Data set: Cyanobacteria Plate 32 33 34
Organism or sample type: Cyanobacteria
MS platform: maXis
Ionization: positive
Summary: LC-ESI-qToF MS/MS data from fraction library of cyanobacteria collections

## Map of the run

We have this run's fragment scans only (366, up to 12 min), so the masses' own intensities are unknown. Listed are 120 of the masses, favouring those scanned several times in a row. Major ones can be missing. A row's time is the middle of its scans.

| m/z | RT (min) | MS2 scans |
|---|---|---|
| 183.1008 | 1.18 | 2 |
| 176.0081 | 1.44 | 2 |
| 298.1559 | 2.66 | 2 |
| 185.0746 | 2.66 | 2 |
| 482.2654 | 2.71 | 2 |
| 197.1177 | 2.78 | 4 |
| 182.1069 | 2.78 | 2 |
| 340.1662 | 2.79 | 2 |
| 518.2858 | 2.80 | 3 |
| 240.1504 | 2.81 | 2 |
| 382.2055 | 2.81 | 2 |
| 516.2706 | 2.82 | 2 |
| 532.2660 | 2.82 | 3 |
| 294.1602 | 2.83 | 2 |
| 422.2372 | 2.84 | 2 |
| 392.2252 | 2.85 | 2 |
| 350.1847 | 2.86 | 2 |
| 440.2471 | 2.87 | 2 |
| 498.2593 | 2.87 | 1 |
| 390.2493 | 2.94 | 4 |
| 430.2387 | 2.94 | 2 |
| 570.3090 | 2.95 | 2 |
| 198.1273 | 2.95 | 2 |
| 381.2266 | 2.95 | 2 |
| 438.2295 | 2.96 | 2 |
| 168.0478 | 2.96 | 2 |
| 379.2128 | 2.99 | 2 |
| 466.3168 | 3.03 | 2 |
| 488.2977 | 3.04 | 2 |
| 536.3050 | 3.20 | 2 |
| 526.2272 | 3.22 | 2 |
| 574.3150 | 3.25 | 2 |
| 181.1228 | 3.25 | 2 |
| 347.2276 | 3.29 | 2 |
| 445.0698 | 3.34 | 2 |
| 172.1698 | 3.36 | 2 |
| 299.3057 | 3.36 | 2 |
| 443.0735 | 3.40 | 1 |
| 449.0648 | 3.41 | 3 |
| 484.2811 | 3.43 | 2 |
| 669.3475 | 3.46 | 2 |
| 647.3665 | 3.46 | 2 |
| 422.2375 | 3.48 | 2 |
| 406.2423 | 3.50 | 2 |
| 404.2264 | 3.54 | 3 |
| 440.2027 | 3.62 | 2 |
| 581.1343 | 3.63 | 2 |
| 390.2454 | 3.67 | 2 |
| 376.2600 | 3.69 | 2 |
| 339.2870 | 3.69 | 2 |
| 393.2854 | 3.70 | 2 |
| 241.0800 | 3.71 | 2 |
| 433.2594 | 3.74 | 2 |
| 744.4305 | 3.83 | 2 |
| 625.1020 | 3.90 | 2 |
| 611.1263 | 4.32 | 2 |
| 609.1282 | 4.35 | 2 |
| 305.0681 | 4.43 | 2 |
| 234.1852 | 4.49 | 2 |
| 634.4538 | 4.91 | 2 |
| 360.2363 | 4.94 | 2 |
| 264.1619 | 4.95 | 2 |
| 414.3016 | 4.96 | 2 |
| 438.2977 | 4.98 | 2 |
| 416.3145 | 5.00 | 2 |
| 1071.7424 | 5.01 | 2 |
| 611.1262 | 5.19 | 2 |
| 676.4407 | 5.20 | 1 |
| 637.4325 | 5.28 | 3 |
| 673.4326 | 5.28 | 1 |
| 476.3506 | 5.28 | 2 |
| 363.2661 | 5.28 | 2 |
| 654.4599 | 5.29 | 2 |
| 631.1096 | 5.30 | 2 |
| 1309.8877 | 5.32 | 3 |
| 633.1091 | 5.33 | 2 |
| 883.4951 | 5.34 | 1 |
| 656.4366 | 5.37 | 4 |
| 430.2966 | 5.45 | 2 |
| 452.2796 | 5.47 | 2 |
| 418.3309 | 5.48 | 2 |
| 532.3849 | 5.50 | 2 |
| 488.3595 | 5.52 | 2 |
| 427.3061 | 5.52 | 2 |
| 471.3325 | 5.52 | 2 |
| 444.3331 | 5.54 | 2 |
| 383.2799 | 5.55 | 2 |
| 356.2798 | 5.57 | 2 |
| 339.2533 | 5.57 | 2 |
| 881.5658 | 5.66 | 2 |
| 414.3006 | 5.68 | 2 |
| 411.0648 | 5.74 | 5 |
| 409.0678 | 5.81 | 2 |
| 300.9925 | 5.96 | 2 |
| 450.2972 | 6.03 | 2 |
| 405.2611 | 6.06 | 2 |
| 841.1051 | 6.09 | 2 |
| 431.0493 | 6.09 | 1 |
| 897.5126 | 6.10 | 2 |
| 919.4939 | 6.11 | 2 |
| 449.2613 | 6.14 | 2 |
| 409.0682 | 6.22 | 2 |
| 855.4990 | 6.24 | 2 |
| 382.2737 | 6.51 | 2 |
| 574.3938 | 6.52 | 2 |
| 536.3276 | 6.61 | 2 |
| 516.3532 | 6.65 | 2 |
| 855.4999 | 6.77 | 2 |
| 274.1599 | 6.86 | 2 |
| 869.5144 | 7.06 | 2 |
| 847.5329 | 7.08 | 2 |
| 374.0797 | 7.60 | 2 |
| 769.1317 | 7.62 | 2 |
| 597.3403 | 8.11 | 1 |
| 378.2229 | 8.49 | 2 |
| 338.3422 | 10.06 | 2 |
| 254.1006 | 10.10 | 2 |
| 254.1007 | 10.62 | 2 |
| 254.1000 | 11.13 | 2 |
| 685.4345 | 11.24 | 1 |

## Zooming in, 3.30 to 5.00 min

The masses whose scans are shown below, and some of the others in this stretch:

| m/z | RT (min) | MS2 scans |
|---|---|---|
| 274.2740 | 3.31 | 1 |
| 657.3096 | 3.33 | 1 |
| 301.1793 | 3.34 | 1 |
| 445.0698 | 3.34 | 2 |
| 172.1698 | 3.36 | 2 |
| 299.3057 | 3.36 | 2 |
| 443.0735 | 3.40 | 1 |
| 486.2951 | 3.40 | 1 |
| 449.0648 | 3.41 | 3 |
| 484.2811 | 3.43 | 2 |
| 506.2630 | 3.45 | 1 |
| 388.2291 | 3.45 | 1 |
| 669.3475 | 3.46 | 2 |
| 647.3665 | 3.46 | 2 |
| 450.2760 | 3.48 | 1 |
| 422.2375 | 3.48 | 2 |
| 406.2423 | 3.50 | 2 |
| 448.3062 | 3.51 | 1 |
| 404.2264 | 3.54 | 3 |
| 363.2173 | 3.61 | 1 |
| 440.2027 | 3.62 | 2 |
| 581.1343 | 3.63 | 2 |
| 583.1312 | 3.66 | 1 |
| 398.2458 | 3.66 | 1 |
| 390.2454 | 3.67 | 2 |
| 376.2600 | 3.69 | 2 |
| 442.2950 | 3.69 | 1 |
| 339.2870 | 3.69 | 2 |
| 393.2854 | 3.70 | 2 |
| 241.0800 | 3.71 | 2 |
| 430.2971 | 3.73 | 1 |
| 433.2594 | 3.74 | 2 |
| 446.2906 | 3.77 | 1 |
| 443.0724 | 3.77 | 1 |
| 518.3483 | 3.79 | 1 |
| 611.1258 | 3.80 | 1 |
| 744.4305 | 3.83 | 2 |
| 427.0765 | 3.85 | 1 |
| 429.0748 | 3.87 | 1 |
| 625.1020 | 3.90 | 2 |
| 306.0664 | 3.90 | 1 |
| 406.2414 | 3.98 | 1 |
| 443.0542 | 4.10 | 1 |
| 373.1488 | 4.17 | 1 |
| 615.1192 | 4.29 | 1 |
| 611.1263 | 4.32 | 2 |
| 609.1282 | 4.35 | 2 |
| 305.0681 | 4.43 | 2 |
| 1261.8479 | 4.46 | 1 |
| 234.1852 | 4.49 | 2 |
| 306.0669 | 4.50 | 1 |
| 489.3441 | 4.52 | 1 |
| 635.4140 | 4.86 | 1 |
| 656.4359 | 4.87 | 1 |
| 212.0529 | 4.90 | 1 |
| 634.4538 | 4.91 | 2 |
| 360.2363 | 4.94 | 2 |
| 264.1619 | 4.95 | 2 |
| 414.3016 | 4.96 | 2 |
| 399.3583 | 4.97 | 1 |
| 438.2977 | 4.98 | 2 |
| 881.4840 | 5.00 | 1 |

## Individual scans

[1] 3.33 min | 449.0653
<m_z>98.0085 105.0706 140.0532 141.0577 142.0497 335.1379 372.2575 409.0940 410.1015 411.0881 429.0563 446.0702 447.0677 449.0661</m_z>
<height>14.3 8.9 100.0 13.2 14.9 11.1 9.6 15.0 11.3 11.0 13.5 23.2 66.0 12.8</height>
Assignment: Losses from the precursor: HF to 429.0563. By mass alone: 142.0497 C6H8NO3+, 105.0706 C8H9+. Formula: undetermined. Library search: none.

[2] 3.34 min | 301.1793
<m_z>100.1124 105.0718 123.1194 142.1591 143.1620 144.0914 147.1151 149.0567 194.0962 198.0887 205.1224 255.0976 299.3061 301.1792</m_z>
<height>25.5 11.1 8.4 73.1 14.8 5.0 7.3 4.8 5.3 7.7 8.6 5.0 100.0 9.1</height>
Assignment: By mass alone: 142.1591 C9H20N+, 100.1124 C6H14N+. Formula: undetermined. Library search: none.

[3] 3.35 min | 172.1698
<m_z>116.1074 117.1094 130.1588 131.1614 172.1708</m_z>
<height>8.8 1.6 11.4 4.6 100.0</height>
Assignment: Likely formula C10H21NO ([M+H]+, ion C10H22NO+). Likely class: Carboxylic acids and derivatives.
Peak formulas, by exact mass:
- m/z 116.1074 C6H14NO+
- m/z 130.1588 C8H20N+
- m/z 172.1708 precursor
Possible structures for C10H21NO [M+H]+ (probability):
- N,N-Dibutylacetamide, CCCCN(CCCC)C(C)=O 0.23
- something else 0.77

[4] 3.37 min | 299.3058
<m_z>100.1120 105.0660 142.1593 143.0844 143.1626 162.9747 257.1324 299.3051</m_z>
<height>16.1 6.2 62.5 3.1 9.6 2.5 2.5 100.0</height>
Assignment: [M+H]+ of C18H38N2O; best candidate, uncertain: N,N-dibutyl-2-(dibutylamino)acetamide, CCCCN(CCCC)CC(=O)N(CCCC)CCCC. Likely class: Carboxylic acids and derivatives.
Peak formulas, by exact mass:
- m/z 100.1120 C6H14N+
- m/z 142.1593 C9H20N+
- m/z 299.3051 precursor
Possible structures for C18H38N2O [M+H]+ (probability):
- N,N-dibutyl-2-(dibutylamino)acetamide, CCCCN(CCCC)CC(=O)N(CCCC)CCCC 0.53
- something else 0.47

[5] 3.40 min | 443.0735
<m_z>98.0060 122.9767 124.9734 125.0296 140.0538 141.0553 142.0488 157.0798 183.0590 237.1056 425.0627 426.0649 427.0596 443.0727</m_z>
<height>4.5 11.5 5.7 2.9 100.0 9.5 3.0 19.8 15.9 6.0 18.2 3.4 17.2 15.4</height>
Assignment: Likely formula C17H25Cl3N2O3S ([M+H]+, ion C17H26Cl3N2O3S+).
Peak formulas, by exact mass:
- m/z 98.0060 C4H4NS+
- m/z 140.0538 C7H10NS+
- m/z 157.0798 C7H13N2S+
- m/z 183.0590 C8H11N2OS+
- m/z 237.1056 C12H17N2OS+
- m/z 425.0627 C17H24Cl3N2O2S+
- m/z 443.0727 precursor

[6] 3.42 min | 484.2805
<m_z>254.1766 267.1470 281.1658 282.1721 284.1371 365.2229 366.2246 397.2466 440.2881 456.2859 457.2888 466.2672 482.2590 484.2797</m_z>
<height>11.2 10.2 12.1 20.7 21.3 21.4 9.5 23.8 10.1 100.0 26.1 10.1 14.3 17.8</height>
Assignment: Likely formula C27H37N3O5 ([M+H]+, ion C27H38N3O5+).
Peak formulas, by exact mass:
- m/z 254.1766 C14H24NO3+
- m/z 267.1470 C14H21NO4+•
- m/z 281.1658 C18H21N2O+
- m/z 282.1721 C18H22N2O+•
- m/z 284.1371 C13H20N2O5+•
- m/z 365.2229 C23H29N2O2+
- m/z 397.2466 C24H33N2O3+
- m/z 440.2881 C26H38N3O3+
- m/z 456.2859 C26H38N3O4+
- m/z 466.2672 C27H36N3O4+
- m/z 484.2797 precursor

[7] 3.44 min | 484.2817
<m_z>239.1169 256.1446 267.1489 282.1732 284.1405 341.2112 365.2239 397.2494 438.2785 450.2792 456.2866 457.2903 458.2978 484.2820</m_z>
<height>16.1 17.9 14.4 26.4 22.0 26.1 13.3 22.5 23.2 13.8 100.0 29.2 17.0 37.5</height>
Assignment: Likely formula C27H37N3O5 ([M+H]+, ion C27H38N3O5+).
Peak formulas, by exact mass:
- m/z 239.1169 C15H15N2O+
- m/z 256.1446 C15H18N3O+
- m/z 267.1489 C17H19N2O+
- m/z 282.1732 C18H22N2O+•
- m/z 341.2112 C22H29O3+
- m/z 365.2239 C23H29N2O2+
- m/z 397.2494 C24H33N2O3+
- m/z 456.2866 C26H38N3O4+
- m/z 484.2820 precursor

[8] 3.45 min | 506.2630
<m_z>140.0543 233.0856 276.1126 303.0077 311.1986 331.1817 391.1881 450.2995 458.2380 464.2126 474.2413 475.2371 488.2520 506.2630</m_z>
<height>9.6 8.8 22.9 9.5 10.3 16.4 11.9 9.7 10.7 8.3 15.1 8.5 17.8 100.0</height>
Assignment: Comes out with scan 6, and together they fit one molecule, C27H37N3O5, as [M+H]+ there and [M+Na]+ here. That would make the ion C27H37N3NaO5+.
Peak formulas, by exact mass:
- m/z 140.0543 C3H10NO5+
- m/z 276.1126 C17H14N3O+
- m/z 331.1817 C22H23N2O+
- m/z 458.2380 C26H33N3NaO3+
- m/z 464.2126 C24H31N3NaO5+
- m/z 488.2520 C27H35N3NaO4+

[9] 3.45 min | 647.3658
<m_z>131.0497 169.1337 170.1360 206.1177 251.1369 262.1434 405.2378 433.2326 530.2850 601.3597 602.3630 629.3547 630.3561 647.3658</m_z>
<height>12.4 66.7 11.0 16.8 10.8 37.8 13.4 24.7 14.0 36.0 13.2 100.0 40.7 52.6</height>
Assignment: Losses from the precursor: H2O to 629.3547, CH2O2 to 601.3597. Formula: undetermined. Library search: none.

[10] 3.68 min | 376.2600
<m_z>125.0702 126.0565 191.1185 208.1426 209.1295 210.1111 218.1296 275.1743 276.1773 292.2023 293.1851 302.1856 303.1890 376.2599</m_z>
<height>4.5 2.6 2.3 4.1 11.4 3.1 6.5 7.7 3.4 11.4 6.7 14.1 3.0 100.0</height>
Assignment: [M+H]+ of C21H33N3O3; best candidate, uncertain: CC(C)(C)C(=O)Nc1cc(NC(=O)C(C)(C)C)cc(NC(=O)C(C)(C)C)c1. Likely class: Benzene and substituted derivatives.
Peak formulas, by exact mass:
- m/z 125.0702 C6H9N2O+
- m/z 191.1185 C11H15N2O+
- m/z 209.1295 C11H17N2O2+
- m/z 210.1111 C11H16NO3+
- m/z 218.1296 C12H16N3O+
- m/z 275.1743 C16H23N2O2+
- m/z 292.2023 C16H26N3O2+
- m/z 293.1851 C16H25N2O3+
- m/z 302.1856 C17H24N3O2+
- m/z 376.2599 precursor
Possible structures for C21H33N3O3 [M+H]+ (probability):
- CC(C)(C)C(=O)Nc1cc(NC(=O)C(C)(C)C)cc(NC(=O)C(C)(C)C)c1 0.70
- something else 0.30

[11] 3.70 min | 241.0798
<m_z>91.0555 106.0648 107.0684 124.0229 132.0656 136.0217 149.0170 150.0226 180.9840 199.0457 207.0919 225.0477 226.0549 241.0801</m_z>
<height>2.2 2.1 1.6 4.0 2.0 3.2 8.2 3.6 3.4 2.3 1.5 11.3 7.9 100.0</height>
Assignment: Likely formula C14H12N2S ([M+H]+, ion C14H13N2S+). Likely class: Benzothiazoles.
Peak formulas, by exact mass:
- m/z 106.0648 C7H8N+
- m/z 136.0217 C7H6NS+
- m/z 149.0170 C7H5N2S+
- m/z 199.0457 C12H9NS+•
- m/z 207.0919 C14H11N2+
- m/z 225.0477 C13H9N2S+
- m/z 226.0549 C13H10N2S+•
- m/z 241.0801 precursor
Possible structures for C14H12N2S [M+H]+ (probability):
- N-(4-methylphenyl)-1,3-benzothiazol-2-amine, Cc1ccc(Nc2nc3ccccc3s2)cc1 0.35
- something else 0.65

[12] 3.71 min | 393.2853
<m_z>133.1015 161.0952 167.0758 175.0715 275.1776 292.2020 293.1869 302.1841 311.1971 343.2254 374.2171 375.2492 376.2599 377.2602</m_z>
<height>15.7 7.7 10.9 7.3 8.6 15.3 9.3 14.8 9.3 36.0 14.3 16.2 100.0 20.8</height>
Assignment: Comes out with scan 10, and together they fit one molecule, C21H33N3O3, as [M+H]+ there and [M+NH4]+ here. [M+NH4]+ of C21H33N3O3; best candidate, uncertain: CC(C)(C)C(=O)Nc1cc(NC(=O)C(C)(C)C)cc(NC(=O)C(C)(C)C)c1. Likely class: Benzene and substituted derivatives. This scan alone may not settle the call.
Peak formulas, by exact mass:
- m/z 133.1015 C10H13+
- m/z 161.0952 C11H13O+
- m/z 292.2020 C16H26N3O2+
- m/z 293.1869 C16H25N2O3+
- m/z 343.2254 C20H29N3O2+•
- m/z 375.2492 C21H33N3O3+•
- m/z 376.2599 C21H34N3O3+
Possible structures for C21H33N3O3 [M+NH4]+ (probability):
- CC(C)(C)C(=O)Nc1cc(NC(=O)C(C)(C)C)cc(NC(=O)C(C)(C)C)c1 0.61
- N-[3,5-bis(2-methylbutanoylamino)phenyl]-2-methylbutanamide, CCC(C)C(=O)Nc1cc(NC(=O)C(C)CC)cc(NC(=O)C(C)CC)c1 0.04
- something else 0.35

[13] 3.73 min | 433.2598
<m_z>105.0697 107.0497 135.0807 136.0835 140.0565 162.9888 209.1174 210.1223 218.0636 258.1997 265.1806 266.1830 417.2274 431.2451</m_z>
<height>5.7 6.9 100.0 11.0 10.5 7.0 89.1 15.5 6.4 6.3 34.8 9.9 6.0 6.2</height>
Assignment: Likely formula C25H36O6 ([M+H]+, ion C25H37O6+). Likely class: Benzene and substituted derivatives.
Peak formulas, by exact mass:
- m/z 105.0697 C8H9+
- m/z 107.0497 C7H7O+
- m/z 135.0807 C9H11O+
- m/z 209.1174 C12H17O3+
- m/z 265.1806 C16H25O3+
- m/z 417.2274 C24H33O6+
Possible structures for C25H36O6 [M+H]+ (probability):
- CCCCOCC(O)COc1ccc(C(C)(C)c2ccc(OCC(O)CO)cc2)cc1 0.51
- CC(C)COCC(O)COc1ccc(C(C)(C)c2ccc(OCC(O)CO)cc2)cc1 (in silico) 0.03
- something else 0.46

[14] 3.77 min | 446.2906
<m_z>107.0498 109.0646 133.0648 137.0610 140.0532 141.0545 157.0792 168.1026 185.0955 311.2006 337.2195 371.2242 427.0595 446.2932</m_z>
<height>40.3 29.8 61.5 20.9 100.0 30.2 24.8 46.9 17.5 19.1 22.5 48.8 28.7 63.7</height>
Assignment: Best ion formula, uncertain: C26H40NO5+.

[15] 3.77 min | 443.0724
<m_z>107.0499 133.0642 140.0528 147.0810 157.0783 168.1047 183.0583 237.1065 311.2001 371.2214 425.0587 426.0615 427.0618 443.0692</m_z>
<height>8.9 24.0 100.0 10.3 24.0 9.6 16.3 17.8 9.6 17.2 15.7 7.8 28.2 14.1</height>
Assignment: Best ion formula, uncertain: C17H26Cl3N2O3S+. Likely class: Fatty Acyls.
Peak formulas, by exact mass:
- m/z 107.0499 C7H7O+
- m/z 133.0642 C9H9O+
- m/z 140.0528 C7H10NS+
- m/z 147.0810 C10H11O+
- m/z 425.0587 C17H24Cl3N2O2S+
- m/z 443.0692 precursor
Possible structures for C17H25Cl3N2O3S [M+H]+ (probability):
- CC(=CC(O)C(O)CC(C)C(Cl)(Cl)Cl)C(=O)NC(c1nccs1)C(C)C (in silico) 0.13
- something else 0.87

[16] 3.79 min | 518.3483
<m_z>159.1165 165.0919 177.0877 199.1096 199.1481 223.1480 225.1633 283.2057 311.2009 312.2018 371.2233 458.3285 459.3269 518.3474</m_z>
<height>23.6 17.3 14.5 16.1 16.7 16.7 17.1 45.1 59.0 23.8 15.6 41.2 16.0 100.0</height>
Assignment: Best ion formula, uncertain: C30H48NO6+.
Peak formulas, by exact mass:
- m/z 159.1165 C12H15+
- m/z 165.0919 C10H13O2+
- m/z 199.1481 C15H19+
- m/z 223.1480 C17H19+
- m/z 225.1633 C17H21+
- m/z 283.2057 C20H27O+
- m/z 311.2009 C21H27O2+
- m/z 371.2233 C23H31O4+
- m/z 458.3285 C28H44NO4+
- m/z 518.3474 precursor

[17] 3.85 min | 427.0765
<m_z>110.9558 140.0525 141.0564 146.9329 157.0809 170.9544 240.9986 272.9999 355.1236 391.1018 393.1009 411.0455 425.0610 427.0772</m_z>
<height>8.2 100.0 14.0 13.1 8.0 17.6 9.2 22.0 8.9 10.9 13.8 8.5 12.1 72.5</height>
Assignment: Candidate ion formulas, none certain: C19H20N2NaO4S2+ 0.09. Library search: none.

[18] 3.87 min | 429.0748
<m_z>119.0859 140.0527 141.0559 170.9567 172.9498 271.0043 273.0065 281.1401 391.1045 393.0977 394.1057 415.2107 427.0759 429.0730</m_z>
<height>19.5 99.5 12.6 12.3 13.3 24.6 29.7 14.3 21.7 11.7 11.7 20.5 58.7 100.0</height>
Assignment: Losses from the precursor: HCl to 393.0977. By mass alone: 119.0859 C9H11+. Formula: undetermined. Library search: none.

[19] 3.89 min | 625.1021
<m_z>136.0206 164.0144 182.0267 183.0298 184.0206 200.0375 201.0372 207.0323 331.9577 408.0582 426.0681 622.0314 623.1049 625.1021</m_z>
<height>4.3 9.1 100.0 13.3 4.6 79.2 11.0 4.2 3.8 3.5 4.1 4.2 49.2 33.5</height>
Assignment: Best ion formula, uncertain: C24H26FN6O7S3+.
Peak formulas, by exact mass:
- m/z 136.0206 C7H6NS+
- m/z 182.0267 C8H8NO2S+
- m/z 625.1021 precursor

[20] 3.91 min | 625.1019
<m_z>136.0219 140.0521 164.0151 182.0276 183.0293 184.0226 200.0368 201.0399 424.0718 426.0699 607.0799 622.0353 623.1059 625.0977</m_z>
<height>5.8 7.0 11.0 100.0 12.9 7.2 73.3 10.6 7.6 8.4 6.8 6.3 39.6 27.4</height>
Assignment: Best ion formula, uncertain: C24H26FN6O7S3+.
Peak formulas, by exact mass:
- m/z 140.0521 C7H10NS+
- m/z 625.0977 precursor

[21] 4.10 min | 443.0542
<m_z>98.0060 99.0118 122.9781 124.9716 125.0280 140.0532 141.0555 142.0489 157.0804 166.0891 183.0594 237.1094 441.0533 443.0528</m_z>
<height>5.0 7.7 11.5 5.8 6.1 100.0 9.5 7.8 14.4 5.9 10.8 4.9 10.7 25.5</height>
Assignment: Candidate ion formulas, none certain: C17H16FN2O9S+ 0.18. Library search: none.

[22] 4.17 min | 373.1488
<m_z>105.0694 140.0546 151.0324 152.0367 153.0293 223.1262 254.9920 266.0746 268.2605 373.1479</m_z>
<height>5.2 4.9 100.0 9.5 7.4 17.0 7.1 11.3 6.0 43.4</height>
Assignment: Likely formula C22H20N4S ([M+H]+, ion C22H21N4S+).
Peak formulas, by exact mass:
- m/z 105.0694 C8H9+
- m/z 151.0324 C7H7N2S+
- m/z 266.0746 C15H12N3S+
- m/z 373.1479 precursor
Possible structures for C22H20N4S [M+H]+ (probability):
- 2-(1,3-benzothiazol-2-yl)-1,3-bis(4-methylphenyl)guanidine, Cc1ccc(NC(=Nc2nc3ccccc3s2)Nc2ccc(C)cc2)cc1 0.08
- Cc1ccccc1N=C(Nc1nc2ccccc2s1)Nc1ccccc1C (in silico) 0.06
- something else 0.86

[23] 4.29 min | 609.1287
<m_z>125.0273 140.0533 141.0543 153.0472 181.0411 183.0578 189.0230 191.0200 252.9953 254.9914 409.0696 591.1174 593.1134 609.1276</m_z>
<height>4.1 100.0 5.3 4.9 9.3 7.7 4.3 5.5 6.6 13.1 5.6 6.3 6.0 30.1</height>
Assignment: Formula: undetermined. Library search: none.

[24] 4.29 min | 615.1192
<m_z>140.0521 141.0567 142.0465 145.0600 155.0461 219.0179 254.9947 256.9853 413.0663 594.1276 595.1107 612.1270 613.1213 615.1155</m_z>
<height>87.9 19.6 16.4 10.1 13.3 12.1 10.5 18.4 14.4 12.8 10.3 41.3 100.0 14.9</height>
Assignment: Losses from the precursor: HF to 595.1107. By mass alone: 145.0600 C5H9N2O3+. Formula: undetermined. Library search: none.

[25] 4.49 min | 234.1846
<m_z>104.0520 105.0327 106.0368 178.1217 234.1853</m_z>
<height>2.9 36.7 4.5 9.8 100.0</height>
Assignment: Likely formula C15H23NO ([M+H]+, ion C15H24NO+). Likely class: Benzene and substituted derivatives.
Peak formulas, by exact mass:
- m/z 105.0327 C7H5O+
- m/z 178.1217 C11H16NO+
- m/z 234.1853 precursor
Possible structures for C15H23NO [M+H]+ (probability):
- N,N-dibutylbenzamide, CCCCN(CCCC)C(=O)c1ccccc1 0.22
- something else 0.78

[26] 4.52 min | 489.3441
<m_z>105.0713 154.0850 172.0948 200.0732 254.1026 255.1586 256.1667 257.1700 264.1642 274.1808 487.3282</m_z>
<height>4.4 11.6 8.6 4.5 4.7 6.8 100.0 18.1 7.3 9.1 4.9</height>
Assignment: Elutes with scan 25, and the two masses fit one molecule, C15H23NO, as [M+H]+ there and [2M+Na]+ here. The ion is then C30H46N2NaO2+.
Peak formulas, by exact mass:
- m/z 256.1667 C15H23NNaO+
- m/z 274.1808 C17H24NO2+

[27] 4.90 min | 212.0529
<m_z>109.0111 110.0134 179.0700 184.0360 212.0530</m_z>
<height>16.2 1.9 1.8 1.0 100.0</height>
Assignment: Ion formula C13H10NS+; adduct and structure open.
Peak formulas, by exact mass:
- m/z 109.0111 C6H5S+
- m/z 212.0530 precursor

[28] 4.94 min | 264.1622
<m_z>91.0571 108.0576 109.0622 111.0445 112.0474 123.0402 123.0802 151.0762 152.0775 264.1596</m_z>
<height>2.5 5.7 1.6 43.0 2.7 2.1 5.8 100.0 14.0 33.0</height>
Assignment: Best ion formula, uncertain: C15H22NO3+.
Peak formulas, by exact mass:
- m/z 111.0445 C6H7O2+
- m/z 123.0802 C8H11O+
- m/z 151.0762 C9H11O2+
- m/z 264.1596 precursor

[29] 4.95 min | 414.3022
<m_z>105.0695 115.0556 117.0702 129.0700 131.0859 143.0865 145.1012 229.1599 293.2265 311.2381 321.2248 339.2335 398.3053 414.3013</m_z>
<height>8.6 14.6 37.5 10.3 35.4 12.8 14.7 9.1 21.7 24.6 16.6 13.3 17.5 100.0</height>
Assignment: Ion formula C26H40NO3+; adduct and structure open.
Peak formulas, by exact mass:
- m/z 105.0695 C8H9+
- m/z 117.0702 C9H9+
- m/z 129.0700 C10H9+
- m/z 131.0859 C10H11+
- m/z 143.0865 C11H11+
- m/z 145.1012 C11H13+
- m/z 229.1599 C16H21O+
- m/z 293.2265 C22H29+
- m/z 311.2381 C22H31O+
- m/z 339.2335 C23H31O2+
- m/z 414.3013 precursor

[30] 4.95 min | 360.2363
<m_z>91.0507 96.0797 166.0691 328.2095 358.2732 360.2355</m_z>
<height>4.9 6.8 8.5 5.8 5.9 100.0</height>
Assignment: Tentatively Curacin D, C=CCC(CCC=CC=CCCC=CC1CSC(C2CC2C)=N1)OC or a related isomer (C22H33NOS, [M+H]+).
Peak formulas, by exact mass:
- m/z 96.0797 C6H10N+
- m/z 166.0691 C9H12NS+
- m/z 328.2095 C21H30NS+
- m/z 360.2355 precursor

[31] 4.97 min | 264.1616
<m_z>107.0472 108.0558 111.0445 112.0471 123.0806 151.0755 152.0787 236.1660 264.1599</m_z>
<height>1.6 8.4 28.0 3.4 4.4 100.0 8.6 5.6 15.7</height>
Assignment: Best ion formula, uncertain: C15H22NO3+.
Peak formulas, by exact mass:
- m/z 111.0445 C6H7O2+
- m/z 123.0806 C8H11O+
- m/z 151.0755 C9H11O2+
- m/z 236.1660 C14H22NO2+
- m/z 264.1599 precursor

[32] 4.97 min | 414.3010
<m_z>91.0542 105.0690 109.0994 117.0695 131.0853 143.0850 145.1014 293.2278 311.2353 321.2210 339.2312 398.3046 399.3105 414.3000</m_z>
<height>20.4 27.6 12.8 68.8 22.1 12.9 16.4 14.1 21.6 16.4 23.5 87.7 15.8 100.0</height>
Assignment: Ion formula C26H40NO3+; adduct and structure open.
Peak formulas, by exact mass:
- m/z 91.0542 C7H7+
- m/z 105.0690 C8H9+
- m/z 117.0695 C9H9+
- m/z 131.0853 C10H11+
- m/z 143.0850 C11H11+
- m/z 145.1014 C11H13+
- m/z 293.2278 C22H29+
- m/z 311.2353 C22H31O+
- m/z 321.2210 C23H29O+
- m/z 339.2312 C23H31O2+
- m/z 414.3000 precursor

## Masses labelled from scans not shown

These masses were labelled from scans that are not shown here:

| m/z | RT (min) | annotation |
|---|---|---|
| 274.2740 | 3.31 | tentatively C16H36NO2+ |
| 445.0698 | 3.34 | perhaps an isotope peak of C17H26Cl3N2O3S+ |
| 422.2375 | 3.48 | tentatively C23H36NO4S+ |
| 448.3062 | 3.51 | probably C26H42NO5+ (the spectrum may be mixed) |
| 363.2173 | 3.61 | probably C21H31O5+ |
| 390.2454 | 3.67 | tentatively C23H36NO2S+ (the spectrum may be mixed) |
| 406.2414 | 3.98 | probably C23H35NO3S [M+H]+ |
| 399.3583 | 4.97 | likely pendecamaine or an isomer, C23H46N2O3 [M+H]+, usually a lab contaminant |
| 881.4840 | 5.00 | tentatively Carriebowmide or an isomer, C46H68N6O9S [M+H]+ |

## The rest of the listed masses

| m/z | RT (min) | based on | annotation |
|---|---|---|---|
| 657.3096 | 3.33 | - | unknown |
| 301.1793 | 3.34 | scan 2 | unknown |
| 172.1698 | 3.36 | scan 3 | probably C10H21NO [M+H]+ |
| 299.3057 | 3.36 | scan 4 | tentatively N,N-dibutyl-2-(dibutylamino)acetamide, C18H38N2O [M+H]+ |
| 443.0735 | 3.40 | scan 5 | probably C17H25Cl3N2O3S [M+H]+ |
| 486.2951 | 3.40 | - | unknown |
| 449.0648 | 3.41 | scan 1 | unknown |
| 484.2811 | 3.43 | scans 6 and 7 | probably C27H37N3O5 [M+H]+ |
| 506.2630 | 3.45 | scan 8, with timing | probably [M+Na]+ of the molecule that gives 484.2811 (C27H37N3O5) |
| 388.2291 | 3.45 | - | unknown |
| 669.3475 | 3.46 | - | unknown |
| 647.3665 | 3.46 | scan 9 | unknown |
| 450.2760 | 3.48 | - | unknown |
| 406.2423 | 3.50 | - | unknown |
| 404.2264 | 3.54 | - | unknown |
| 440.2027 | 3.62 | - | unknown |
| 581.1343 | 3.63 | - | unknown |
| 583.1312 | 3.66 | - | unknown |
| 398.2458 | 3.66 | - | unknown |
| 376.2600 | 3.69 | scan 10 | tentatively CC(C)(C)C(=O)Nc1cc(NC(=O)C(C)(C)C)cc(NC(=O)C(C)(C)C)c1, C21H33N3O3 [M+H]+, usually a lab contaminant |
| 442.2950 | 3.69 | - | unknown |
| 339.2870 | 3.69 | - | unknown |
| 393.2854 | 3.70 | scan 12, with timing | probably [M+NH4]+ of the molecule that gives 376.2600 (C21H33N3O3), usually a lab contaminant |
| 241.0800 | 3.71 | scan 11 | probably C14H12N2S [M+H]+ |
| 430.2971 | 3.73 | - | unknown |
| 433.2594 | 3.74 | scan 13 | probably C25H36O6 [M+H]+ |
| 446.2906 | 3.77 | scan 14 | tentatively C26H40NO5+ |
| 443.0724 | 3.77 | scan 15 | tentatively C17H26Cl3N2O3S+ |
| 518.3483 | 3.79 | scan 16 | tentatively C30H48NO6+ |
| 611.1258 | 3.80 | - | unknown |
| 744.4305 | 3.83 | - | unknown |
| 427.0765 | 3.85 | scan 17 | unknown |
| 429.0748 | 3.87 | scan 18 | unknown |
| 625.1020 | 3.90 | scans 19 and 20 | tentatively C24H26FN6O7S3+ |
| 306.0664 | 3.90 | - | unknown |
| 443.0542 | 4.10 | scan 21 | unknown |
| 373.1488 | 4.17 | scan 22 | probably C22H20N4S [M+H]+ |
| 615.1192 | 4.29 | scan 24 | unknown |
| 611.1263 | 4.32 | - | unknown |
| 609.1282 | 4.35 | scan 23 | unknown |
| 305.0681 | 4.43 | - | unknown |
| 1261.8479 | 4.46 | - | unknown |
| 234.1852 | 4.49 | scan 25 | probably C15H23NO [M+H]+ |
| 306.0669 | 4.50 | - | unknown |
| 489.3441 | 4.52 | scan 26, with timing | probably [2M+Na]+ of the molecule that gives 234.1852 (C15H23NO) |
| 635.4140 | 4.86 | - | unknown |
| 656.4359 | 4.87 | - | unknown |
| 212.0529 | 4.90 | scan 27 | C13H10NS+ |
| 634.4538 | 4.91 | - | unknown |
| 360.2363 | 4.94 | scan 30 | tentatively Curacin D or an isomer, C22H33NOS [M+H]+ |
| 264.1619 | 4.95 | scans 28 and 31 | tentatively C15H22NO3+ |
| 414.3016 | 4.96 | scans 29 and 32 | C26H40NO3+ |
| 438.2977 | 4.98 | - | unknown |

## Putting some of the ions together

- At 3.43 min, 2 masses probably come from one molecule, C27H37N3O5: 484.2811 [M+H]+ and 506.2630 [M+Na]+.
- At 3.69 min, 2 masses probably come from one molecule, tentatively CC(C)(C)C(=O)Nc1cc(NC(=O)C(C)(C)C)cc(NC(=O)C(C)(C)C)c1 (C21H33N3O3), usually a lab contaminant: 376.2600 [M+H]+ and 393.2854 [M+NH4]+.
- At 4.49 min, 2 masses probably come from one molecule, C15H23NO: 234.1852 [M+H]+ and 489.3441 [2M+Na]+.